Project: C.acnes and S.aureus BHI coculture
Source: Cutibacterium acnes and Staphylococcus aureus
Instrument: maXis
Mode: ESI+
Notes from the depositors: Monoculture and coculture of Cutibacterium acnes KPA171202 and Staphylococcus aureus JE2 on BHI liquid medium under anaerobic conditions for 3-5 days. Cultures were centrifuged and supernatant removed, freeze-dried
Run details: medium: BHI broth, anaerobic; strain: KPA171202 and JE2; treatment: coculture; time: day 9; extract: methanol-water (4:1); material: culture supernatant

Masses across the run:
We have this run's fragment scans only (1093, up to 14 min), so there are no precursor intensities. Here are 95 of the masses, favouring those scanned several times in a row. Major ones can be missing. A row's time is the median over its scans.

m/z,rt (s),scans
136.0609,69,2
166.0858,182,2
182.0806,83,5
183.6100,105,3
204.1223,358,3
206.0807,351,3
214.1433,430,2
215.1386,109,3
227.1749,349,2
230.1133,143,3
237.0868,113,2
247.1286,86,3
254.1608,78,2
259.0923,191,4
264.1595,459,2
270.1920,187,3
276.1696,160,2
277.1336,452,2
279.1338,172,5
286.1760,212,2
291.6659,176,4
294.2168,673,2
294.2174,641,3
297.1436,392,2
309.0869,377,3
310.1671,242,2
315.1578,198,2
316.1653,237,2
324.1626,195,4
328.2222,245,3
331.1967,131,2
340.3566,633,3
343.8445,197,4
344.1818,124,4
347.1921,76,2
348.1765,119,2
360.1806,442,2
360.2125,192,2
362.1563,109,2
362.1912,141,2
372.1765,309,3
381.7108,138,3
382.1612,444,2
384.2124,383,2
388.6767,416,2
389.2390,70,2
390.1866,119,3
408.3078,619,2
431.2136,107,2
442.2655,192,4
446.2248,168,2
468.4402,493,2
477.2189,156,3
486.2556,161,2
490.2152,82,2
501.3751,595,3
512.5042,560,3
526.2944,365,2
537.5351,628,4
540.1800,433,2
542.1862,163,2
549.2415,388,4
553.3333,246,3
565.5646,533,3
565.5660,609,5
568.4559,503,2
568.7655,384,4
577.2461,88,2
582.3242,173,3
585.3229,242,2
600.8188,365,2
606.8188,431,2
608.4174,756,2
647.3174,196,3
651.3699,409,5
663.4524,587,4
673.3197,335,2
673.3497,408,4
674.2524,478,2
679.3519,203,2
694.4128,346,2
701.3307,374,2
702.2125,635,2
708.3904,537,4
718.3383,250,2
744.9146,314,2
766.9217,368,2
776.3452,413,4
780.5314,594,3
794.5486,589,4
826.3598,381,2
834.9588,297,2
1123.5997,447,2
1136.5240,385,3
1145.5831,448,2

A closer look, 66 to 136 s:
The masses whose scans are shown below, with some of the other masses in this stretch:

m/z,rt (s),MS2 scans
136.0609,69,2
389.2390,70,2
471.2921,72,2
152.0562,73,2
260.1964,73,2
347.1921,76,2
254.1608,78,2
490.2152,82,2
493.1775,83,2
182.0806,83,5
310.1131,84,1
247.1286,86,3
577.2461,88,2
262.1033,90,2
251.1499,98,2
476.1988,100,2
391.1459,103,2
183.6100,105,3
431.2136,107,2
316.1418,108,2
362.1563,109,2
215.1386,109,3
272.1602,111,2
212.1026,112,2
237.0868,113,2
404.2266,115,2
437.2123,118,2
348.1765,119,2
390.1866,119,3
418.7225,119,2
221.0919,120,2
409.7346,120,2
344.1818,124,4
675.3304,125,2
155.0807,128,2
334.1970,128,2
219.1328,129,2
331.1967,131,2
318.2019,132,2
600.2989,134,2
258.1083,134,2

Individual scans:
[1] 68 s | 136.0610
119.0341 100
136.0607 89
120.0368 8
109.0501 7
The ion is C5H6N5+.
Annotated peaks:
136.0607 = precursor
119.0341 = C5H3N4+ (loss of NH3)
109.0501 = C4H5N4+ (loss of HCN)

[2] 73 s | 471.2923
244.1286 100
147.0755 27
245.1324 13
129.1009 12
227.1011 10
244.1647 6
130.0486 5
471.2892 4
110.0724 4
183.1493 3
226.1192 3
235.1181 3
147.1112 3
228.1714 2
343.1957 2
The ion is C21H39N6O6+.
Annotated peaks:
471.2892 = precursor
244.1647 = C11H22N3O3+
244.1286 = C10H18N3O4+
227.1011 = C10H15N2O4+
147.0755 = C5H11N2O3+
130.0486 = C5H8NO3+
129.1009 = C6H13N2O+

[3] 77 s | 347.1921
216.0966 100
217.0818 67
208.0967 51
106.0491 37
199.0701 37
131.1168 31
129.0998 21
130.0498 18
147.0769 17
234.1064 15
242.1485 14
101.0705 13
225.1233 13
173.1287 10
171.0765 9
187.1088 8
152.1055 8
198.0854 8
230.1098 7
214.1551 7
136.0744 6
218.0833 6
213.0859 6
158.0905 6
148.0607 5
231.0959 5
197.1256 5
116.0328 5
Likely formula C14H26N4O6 ([M+H]+, ion C14H27N4O6+). Class: Polypeptides.
Possible structures for C14H26N4O6 [M+H]+ (probability):
Ile-Gln-Ser, CCC(C)C(N)C(=O)NC(CCC(N)=O)C(=O)NC(CO)C(=O)O, p=0.09
Leu-Gln-Ser, CC(C)CC(N)C(=O)NC(CCC(N)=O)C(=O)NC(CO)C(=O)O, p=0.06
not listed, p=0.85
Annotated peaks:
242.1485 = C11H20N3O3+
234.1064 = C8H16N3O5+
231.0959 = C9H15N2O5+
225.1233 = C11H17N2O3+
217.0818 = C8H13N2O5+
216.0966 = C8H14N3O4+
213.0859 = C9H13N2O4+
208.0967 = C11H14NO3+
199.0701 = C8H11N2O4+
198.0854 = C8H12N3O3+
171.0765 = C7H11N2O3+
152.1055 = C9H14NO+
148.0607 = C5H10NO4+
136.0744 = C8H10NO+
131.1168 = C6H15N2O+
130.0498 = C5H8NO3+
116.0328 = C4H6NO3+
106.0491 = C3H8NO3+
101.0705 = C4H9N2O+

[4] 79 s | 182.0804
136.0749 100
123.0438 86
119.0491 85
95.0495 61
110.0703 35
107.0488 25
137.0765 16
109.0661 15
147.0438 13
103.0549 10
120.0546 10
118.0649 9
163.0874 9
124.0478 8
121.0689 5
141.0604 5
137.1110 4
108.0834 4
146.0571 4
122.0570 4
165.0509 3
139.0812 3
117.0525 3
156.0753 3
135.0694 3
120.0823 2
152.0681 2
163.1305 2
C9H11NO3, seen as [M+H]+; assigned to Tyrosine, NC(Cc1ccc(O)cc1)C(=O)O.
Possible structures for C9H11NO3 [M+H]+ (probability):
Tyrosine, NC(Cc1ccc(O)cc1)C(=O)O, p=0.96
not listed, p=0.04
Annotated peaks:
147.0438 = C9H7O2+ (loss of H2O + NH3)
136.0749 = C8H10NO+ tyrosine immonium
123.0438 = C7H7O2+ (loss of C2H5NO)
119.0491 = C8H7O+ (loss of CH5NO2)
118.0649 = C8H8N+ (loss of CH2O2 + H2O)
107.0488 = C7H7O+ hydroxybenzyl
95.0495 = C6H7O+ (*c1ccc(O)cc1)

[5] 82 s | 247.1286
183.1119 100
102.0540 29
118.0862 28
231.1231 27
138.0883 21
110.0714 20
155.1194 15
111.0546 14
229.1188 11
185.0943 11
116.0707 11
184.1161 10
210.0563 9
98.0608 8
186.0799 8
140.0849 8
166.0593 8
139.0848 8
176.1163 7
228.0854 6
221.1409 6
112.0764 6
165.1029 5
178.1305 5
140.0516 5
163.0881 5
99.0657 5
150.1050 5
The ion is C10H19N2O5+. Class: Carboxylic acids and derivatives.
Annotated peaks:
183.1119 = C9H15N2O2+ (loss of CH2O2 + H2O)
118.0862 = C5H12NO2+
116.0707 = C5H10NO2+
111.0546 = C5H7N2O+
102.0540 = C4H8NO2+

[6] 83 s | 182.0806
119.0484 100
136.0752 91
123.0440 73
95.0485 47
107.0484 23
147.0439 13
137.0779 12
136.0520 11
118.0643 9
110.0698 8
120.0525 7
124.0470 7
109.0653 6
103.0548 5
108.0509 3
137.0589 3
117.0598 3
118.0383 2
Tentative: Tyrosine (C9H11NO3, [M+H]+), NC(Cc1ccc(O)cc1)C(=O)O, or a close isomer. Could also be o-Tyrosine (NC(Cc1ccccc1O)C(=O)O). Belongs to Organic acids and derivatives / Carboxylic acids and derivatives.
Annotated peaks:
147.0439 = C9H7O2+ (loss of H2O + NH3)
136.0752 = C8H10NO+ (loss of CH2O2)
123.0440 = C7H7O2+ (loss of C2H5NO)
119.0484 = C8H7O+ (loss of CH5NO2)
118.0643 = C8H8N+ (loss of CH2O2 + H2O)
95.0485 = C6H7O+ (loss of C3H5NO2)

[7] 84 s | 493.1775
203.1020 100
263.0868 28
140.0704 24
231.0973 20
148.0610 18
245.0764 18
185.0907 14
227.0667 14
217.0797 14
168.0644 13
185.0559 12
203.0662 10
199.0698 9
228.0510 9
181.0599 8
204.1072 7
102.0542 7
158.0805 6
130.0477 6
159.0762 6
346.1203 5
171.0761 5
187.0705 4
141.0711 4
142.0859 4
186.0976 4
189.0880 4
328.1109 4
Likely formula C18H28N4O12 ([M+H]+, ion C18H29N4O12+). Class: Polypeptides.
Possible structures for C18H28N4O12 [M+H]+ (probability):
CC(O)C(N)C(=O)NC(CCC(=O)O)C(=O)NC(CC(=O)O)C(=O)NC(CCC(=O)O)C(=O)O (in silico), p=0.12
not listed, p=0.88
Annotated peaks:
263.0868 = C9H15N2O7+
245.0764 = C9H13N2O6+
231.0973 = C9H15N2O5+
203.1020 = C8H15N2O4+
203.0662 = C7H11N2O5+
199.0698 = C8H11N2O4+
187.0705 = C7H11N2O4+
185.0907 = C8H13N2O3+
181.0599 = C8H9N2O3+
171.0761 = C7H11N2O3+
168.0644 = C8H10NO3+
159.0762 = C6H11N2O3+
158.0805 = C7H12NO3+
140.0704 = C7H10NO2+
102.0542 = C4H8NO2+

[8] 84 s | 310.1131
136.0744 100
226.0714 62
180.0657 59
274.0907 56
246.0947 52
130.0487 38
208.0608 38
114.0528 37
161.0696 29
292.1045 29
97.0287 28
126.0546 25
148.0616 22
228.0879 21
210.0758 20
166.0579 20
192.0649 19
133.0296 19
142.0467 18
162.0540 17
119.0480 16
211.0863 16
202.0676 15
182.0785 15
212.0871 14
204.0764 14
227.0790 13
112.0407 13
Likely formula C11H19NO9 ([M+H]+, ion C11H20NO9+).

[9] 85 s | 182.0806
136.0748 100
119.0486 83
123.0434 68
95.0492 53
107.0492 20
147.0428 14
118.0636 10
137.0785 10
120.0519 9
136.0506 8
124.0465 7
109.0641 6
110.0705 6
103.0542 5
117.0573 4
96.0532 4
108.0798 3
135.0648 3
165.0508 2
Tentative: Tyrosine (C9H11NO3, [M+H]+), NC(Cc1ccc(O)cc1)C(=O)O, or a close isomer. Could also be o-Tyrosine (NC(Cc1ccccc1O)C(=O)O).
Annotated peaks:
147.0428 = C9H7O2+ (loss of H2O + NH3)
136.0748 = C8H10NO+ (loss of CH2O2)
123.0434 = C7H7O2+ (loss of C2H5NO)
119.0486 = C8H7O+ (loss of CH5NO2)
109.0641 = C7H9O+ (loss of C2H3NO2)
107.0492 = C7H7O+ (loss of C2H5NO2)
103.0542 = C8H7+ (loss of CH5NO3)
95.0492 = C6H7O+ (loss of C3H5NO2)

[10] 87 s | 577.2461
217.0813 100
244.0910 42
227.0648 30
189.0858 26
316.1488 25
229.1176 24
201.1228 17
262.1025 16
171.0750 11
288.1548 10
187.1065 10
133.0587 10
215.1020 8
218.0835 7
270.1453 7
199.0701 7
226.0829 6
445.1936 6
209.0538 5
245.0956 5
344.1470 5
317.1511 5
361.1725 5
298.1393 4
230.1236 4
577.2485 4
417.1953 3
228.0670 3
Likely formula C22H36N6O12 ([M+H]+, ion C22H37N6O12+).
Annotated peaks:
577.2485 = precursor
344.1470 = C19H22NO5+
316.1488 = C13H22N3O6+
298.1393 = C13H20N3O5+
288.1548 = C12H22N3O5+
262.1025 = C9H16N3O6+
244.0910 = C9H14N3O5+
227.0648 = C9H11N2O5+
215.1020 = C9H15N2O4+
201.1228 = C9H17N2O3+
199.0701 = C8H11N2O4+
189.0858 = C7H13N2O4+
187.1065 = C8H15N2O3+
171.0750 = C7H11N2O3+

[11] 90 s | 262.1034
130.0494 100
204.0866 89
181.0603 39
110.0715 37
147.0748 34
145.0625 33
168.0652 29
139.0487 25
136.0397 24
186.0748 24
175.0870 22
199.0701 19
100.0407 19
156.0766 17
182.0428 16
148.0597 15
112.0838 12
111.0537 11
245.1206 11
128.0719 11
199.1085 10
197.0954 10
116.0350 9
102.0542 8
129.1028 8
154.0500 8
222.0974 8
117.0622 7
Likely formula C9H15N3O6 ([M+H]+, ion C9H16N3O6+). Class: Carboxylic acids and derivatives.
Annotated peaks:
204.0866 = C8H14NO5+ (loss of CH2N2O)
199.0701 = C8H11N2O4+ (loss of CH5NO2)
186.0748 = C8H12NO4+ (loss of CH4N2O2)
181.0603 = C8H9N2O3+
168.0652 = C8H10NO3+ (loss of CH6N2O3)
156.0766 = C6H10N3O2+
154.0500 = C7H8NO3+
148.0597 = C5H10NO4+
147.0748 = C5H11N2O3+
145.0625 = C8H7N3+•
139.0487 = C6H7N2O2+
136.0397 = C7H6NO2+
130.0494 = C5H8NO3+
110.0715 = C5H8N3+
102.0542 = C4H8NO2+

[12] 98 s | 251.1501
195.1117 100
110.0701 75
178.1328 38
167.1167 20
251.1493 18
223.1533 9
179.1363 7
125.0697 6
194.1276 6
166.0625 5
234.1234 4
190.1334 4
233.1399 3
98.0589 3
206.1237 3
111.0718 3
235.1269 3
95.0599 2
The ion is C12H19N4O2+.
Annotated peaks:
251.1493 = precursor
234.1234 = C12H16N3O2+ (loss of NH3)
195.1117 = C10H15N2O2+ (loss of C2H4N2)
194.1276 = C10H16N3O+ (loss of C2H3NO)
190.1334 = C11H16N3+ (loss of CH3NO2)
178.1328 = C10H16N3+ (loss of C2H3NO2)
167.1167 = C9H15N2O+ (loss of C3H4N2O)
125.0697 = C6H9N2O+
110.0701 = C5H8N3+

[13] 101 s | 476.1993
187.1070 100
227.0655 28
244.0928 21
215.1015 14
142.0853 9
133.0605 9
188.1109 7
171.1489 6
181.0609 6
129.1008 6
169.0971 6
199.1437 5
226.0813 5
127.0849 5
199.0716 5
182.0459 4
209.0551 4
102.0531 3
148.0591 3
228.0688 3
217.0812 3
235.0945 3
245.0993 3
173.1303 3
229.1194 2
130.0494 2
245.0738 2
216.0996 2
The ion is C18H30N5O10+. Class: Polypeptides.
Annotated peaks:
227.0655 = C9H11N2O5+
226.0813 = C9H12N3O4+
215.1015 = C9H15N2O4+
209.0551 = C9H9N2O4+
199.1437 = C10H19N2O2+
187.1070 = C8H15N2O3+
181.0609 = C8H9N2O3+
171.1489 = C9H19N2O+
169.0971 = C8H13N2O2+
142.0853 = C7H12NO2+
133.0605 = C4H9N2O3+
129.1008 = C6H13N2O+

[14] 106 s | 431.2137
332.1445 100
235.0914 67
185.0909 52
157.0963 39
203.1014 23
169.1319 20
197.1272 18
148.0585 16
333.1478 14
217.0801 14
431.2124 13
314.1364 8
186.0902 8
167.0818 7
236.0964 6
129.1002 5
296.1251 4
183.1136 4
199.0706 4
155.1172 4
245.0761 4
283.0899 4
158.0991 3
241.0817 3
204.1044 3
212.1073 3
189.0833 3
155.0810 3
Likely formula C18H30N4O8 ([M+H]+, ion C18H31N4O8+).
Possible structures for C18H30N4O8 [M+H]+ (probability):
CC(C)C(N)C(=O)N1CCCC1C(=O)NC(CO)C(=O)NC(CCC(=O)O)C(=O)O (in silico), p=0.19
not listed, p=0.81
Annotated peaks:
431.2124 = precursor
332.1445 = C13H22N3O7+ (loss of C5H9NO)
235.0914 = C8H15N2O6+
217.0801 = C8H13N2O5+
203.1014 = C8H15N2O4+
197.1272 = C10H17N2O2+
186.0902 = C12H12NO+
185.0909 = C8H13N2O3+
169.1319 = C9H17N2O+
157.0963 = C7H13N2O2+

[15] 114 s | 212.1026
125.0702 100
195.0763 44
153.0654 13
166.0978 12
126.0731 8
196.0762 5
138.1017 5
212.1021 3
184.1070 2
Likely formula C9H13N3O3 ([M+H]+, ion C9H14N3O3+). Class: Carboxylic acids and derivatives.
Possible structures for C9H13N3O3 [M+H]+ (probability):
NC(=O)CC1NC(=O)C2CCCN2C1=O (in silico), p=0.06
2-amino-3-(4,6-dimethyl-2-oxopyrimidin-1-yl)propanoic acid, Cc1cc(C)n(CC(N)C(=O)O)c(=O)n1, p=0.04
not listed, p=0.90
Annotated peaks:
212.1021 = precursor
195.0763 = C9H11N2O3+ (loss of NH3)
153.0654 = C7H9N2O2+ (loss of C2H5NO)
138.1017 = C7H12N3+ (loss of C2H2O3)
125.0702 = C6H9N2O+ (loss of C3H5NO2)

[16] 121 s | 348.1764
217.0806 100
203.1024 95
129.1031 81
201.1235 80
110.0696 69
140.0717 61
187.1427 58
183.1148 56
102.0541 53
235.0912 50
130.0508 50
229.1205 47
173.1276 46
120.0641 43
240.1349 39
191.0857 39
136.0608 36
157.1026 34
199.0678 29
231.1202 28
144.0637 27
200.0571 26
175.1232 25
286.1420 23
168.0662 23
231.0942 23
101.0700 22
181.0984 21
Fragments with one fitting formula: 173.1276 C8H17N2O2+, 102.0541 C4H8NO2+, 101.0700 C4H9N2O+. Formula: undetermined. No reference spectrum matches.

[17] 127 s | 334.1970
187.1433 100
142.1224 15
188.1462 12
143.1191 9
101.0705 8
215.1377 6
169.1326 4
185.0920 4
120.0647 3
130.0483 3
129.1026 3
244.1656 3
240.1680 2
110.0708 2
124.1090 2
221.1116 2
Likely formula C14H27N3O6 ([M+H]+, ion C14H28N3O6+). Class: Polypeptides.
Possible structures for C14H27N3O6 [M+H]+ (probability):
Leu-Thr-Thr, CC(C)CC(N)C(=O)NC(C(=O)NC(C(=O)O)C(C)O)C(C)O, p=0.10
Ile-Thr-Thr, CCC(C)C(N)C(=O)NC(C(=O)NC(C(=O)O)C(C)O)C(C)O, p=0.04
Thr-Ile-Thr, CCC(C)C(NC(=O)C(N)C(C)O)C(=O)NC(C(=O)O)C(C)O, p=0.04
not listed, p=0.82
Annotated peaks:
215.1377 = C10H19N2O3+
187.1433 = C9H19N2O2+
169.1326 = C9H17N2O+
142.1224 = C8H16NO+
101.0705 = C4H9N2O+

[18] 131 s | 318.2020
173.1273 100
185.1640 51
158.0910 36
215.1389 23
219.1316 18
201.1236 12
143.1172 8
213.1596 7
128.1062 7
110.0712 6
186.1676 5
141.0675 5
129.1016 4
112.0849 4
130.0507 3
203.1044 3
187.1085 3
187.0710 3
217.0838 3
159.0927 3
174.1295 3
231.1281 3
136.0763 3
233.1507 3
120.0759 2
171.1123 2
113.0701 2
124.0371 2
Likely formula C14H27N3O5 ([M+H]+, ion C14H28N3O5+).
Annotated peaks:
215.1389 = C10H19N2O3+
213.1596 = C11H21N2O2+
185.1640 = C10H21N2O+
173.1273 = C8H17N2O2+
158.0910 = C6H12N3O2+
143.1172 = C7H15N2O+
129.1016 = C6H13N2O+
128.1062 = C7H14NO+
110.0712 = C5H8N3+

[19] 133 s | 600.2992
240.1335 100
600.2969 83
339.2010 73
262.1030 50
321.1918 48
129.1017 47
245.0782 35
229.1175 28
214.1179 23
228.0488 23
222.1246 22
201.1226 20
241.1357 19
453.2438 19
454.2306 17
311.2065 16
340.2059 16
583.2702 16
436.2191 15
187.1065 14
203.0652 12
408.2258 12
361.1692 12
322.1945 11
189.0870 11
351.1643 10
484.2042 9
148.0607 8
Likely formula C25H41N7O10 ([M+H]+, ion C25H42N7O10+). Class: Peptidomimetics.
Possible structures for C25H41N7O10 [M+H]+ (probability):
CC(C)C(NC(=O)C(CCCCN)NC(=O)C1CCC(=O)N1)C(=O)NC(CC(N)=O)C(=O)NC(CCC(=O)O)C(=O)O (in silico), p=0.15
not listed, p=0.85
Annotated peaks:
600.2969 = precursor
583.2702 = C25H39N6O10+ (loss of NH3)
361.1692 = C14H25N4O7+
311.2065 = C15H27N4O3+
245.0782 = C12H11N3O3+•
240.1335 = C11H18N3O3+
229.1175 = C10H17N2O4+
228.0488 = C9H10NO6+
222.1246 = C13H18O3+•
214.1179 = C9H16N3O3+
203.0652 = C7H11N2O5+
201.1226 = C9H17N2O3+
187.1065 = C8H15N2O3+
129.1017 = C6H13N2O+

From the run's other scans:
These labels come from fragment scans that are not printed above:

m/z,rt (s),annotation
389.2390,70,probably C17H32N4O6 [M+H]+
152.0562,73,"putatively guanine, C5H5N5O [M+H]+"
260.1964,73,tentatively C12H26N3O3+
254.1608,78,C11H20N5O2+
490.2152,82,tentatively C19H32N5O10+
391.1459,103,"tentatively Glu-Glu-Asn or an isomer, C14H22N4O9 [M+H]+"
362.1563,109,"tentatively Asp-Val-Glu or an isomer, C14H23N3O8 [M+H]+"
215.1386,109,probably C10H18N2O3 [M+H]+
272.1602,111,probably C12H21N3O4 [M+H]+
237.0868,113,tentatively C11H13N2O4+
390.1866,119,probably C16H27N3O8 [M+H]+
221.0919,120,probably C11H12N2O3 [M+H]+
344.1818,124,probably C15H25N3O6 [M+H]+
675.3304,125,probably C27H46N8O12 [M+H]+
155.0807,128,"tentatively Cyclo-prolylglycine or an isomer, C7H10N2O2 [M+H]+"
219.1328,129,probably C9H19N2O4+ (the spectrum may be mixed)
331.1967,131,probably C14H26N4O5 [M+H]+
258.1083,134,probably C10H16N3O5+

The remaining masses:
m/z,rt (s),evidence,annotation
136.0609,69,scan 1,C5H6N5+
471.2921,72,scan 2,C21H39N6O6+
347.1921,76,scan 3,probably C14H26N4O6 [M+H]+
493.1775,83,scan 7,probably C18H28N4O12 [M+H]+
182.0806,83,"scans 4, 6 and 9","Tyrosine, C9H11NO3 [M+H]+"
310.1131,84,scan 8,probably C11H19NO9 [M+H]+
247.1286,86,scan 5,C10H19N2O5+
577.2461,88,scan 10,probably C22H36N6O12 [M+H]+
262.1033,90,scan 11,probably C9H15N3O6 [M+H]+
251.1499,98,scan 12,C12H19N4O2+
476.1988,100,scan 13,C18H30N5O10+
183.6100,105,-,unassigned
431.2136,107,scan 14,probably C18H30N4O8 [M+H]+
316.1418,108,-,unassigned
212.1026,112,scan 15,probably C9H13N3O3 [M+H]+
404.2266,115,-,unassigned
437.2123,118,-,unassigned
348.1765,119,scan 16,unassigned
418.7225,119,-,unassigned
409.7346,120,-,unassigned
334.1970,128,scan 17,probably C14H27N3O6 [M+H]+
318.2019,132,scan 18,probably C14H27N3O5 [M+H]+
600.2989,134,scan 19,probably C25H41N7O10 [M+H]+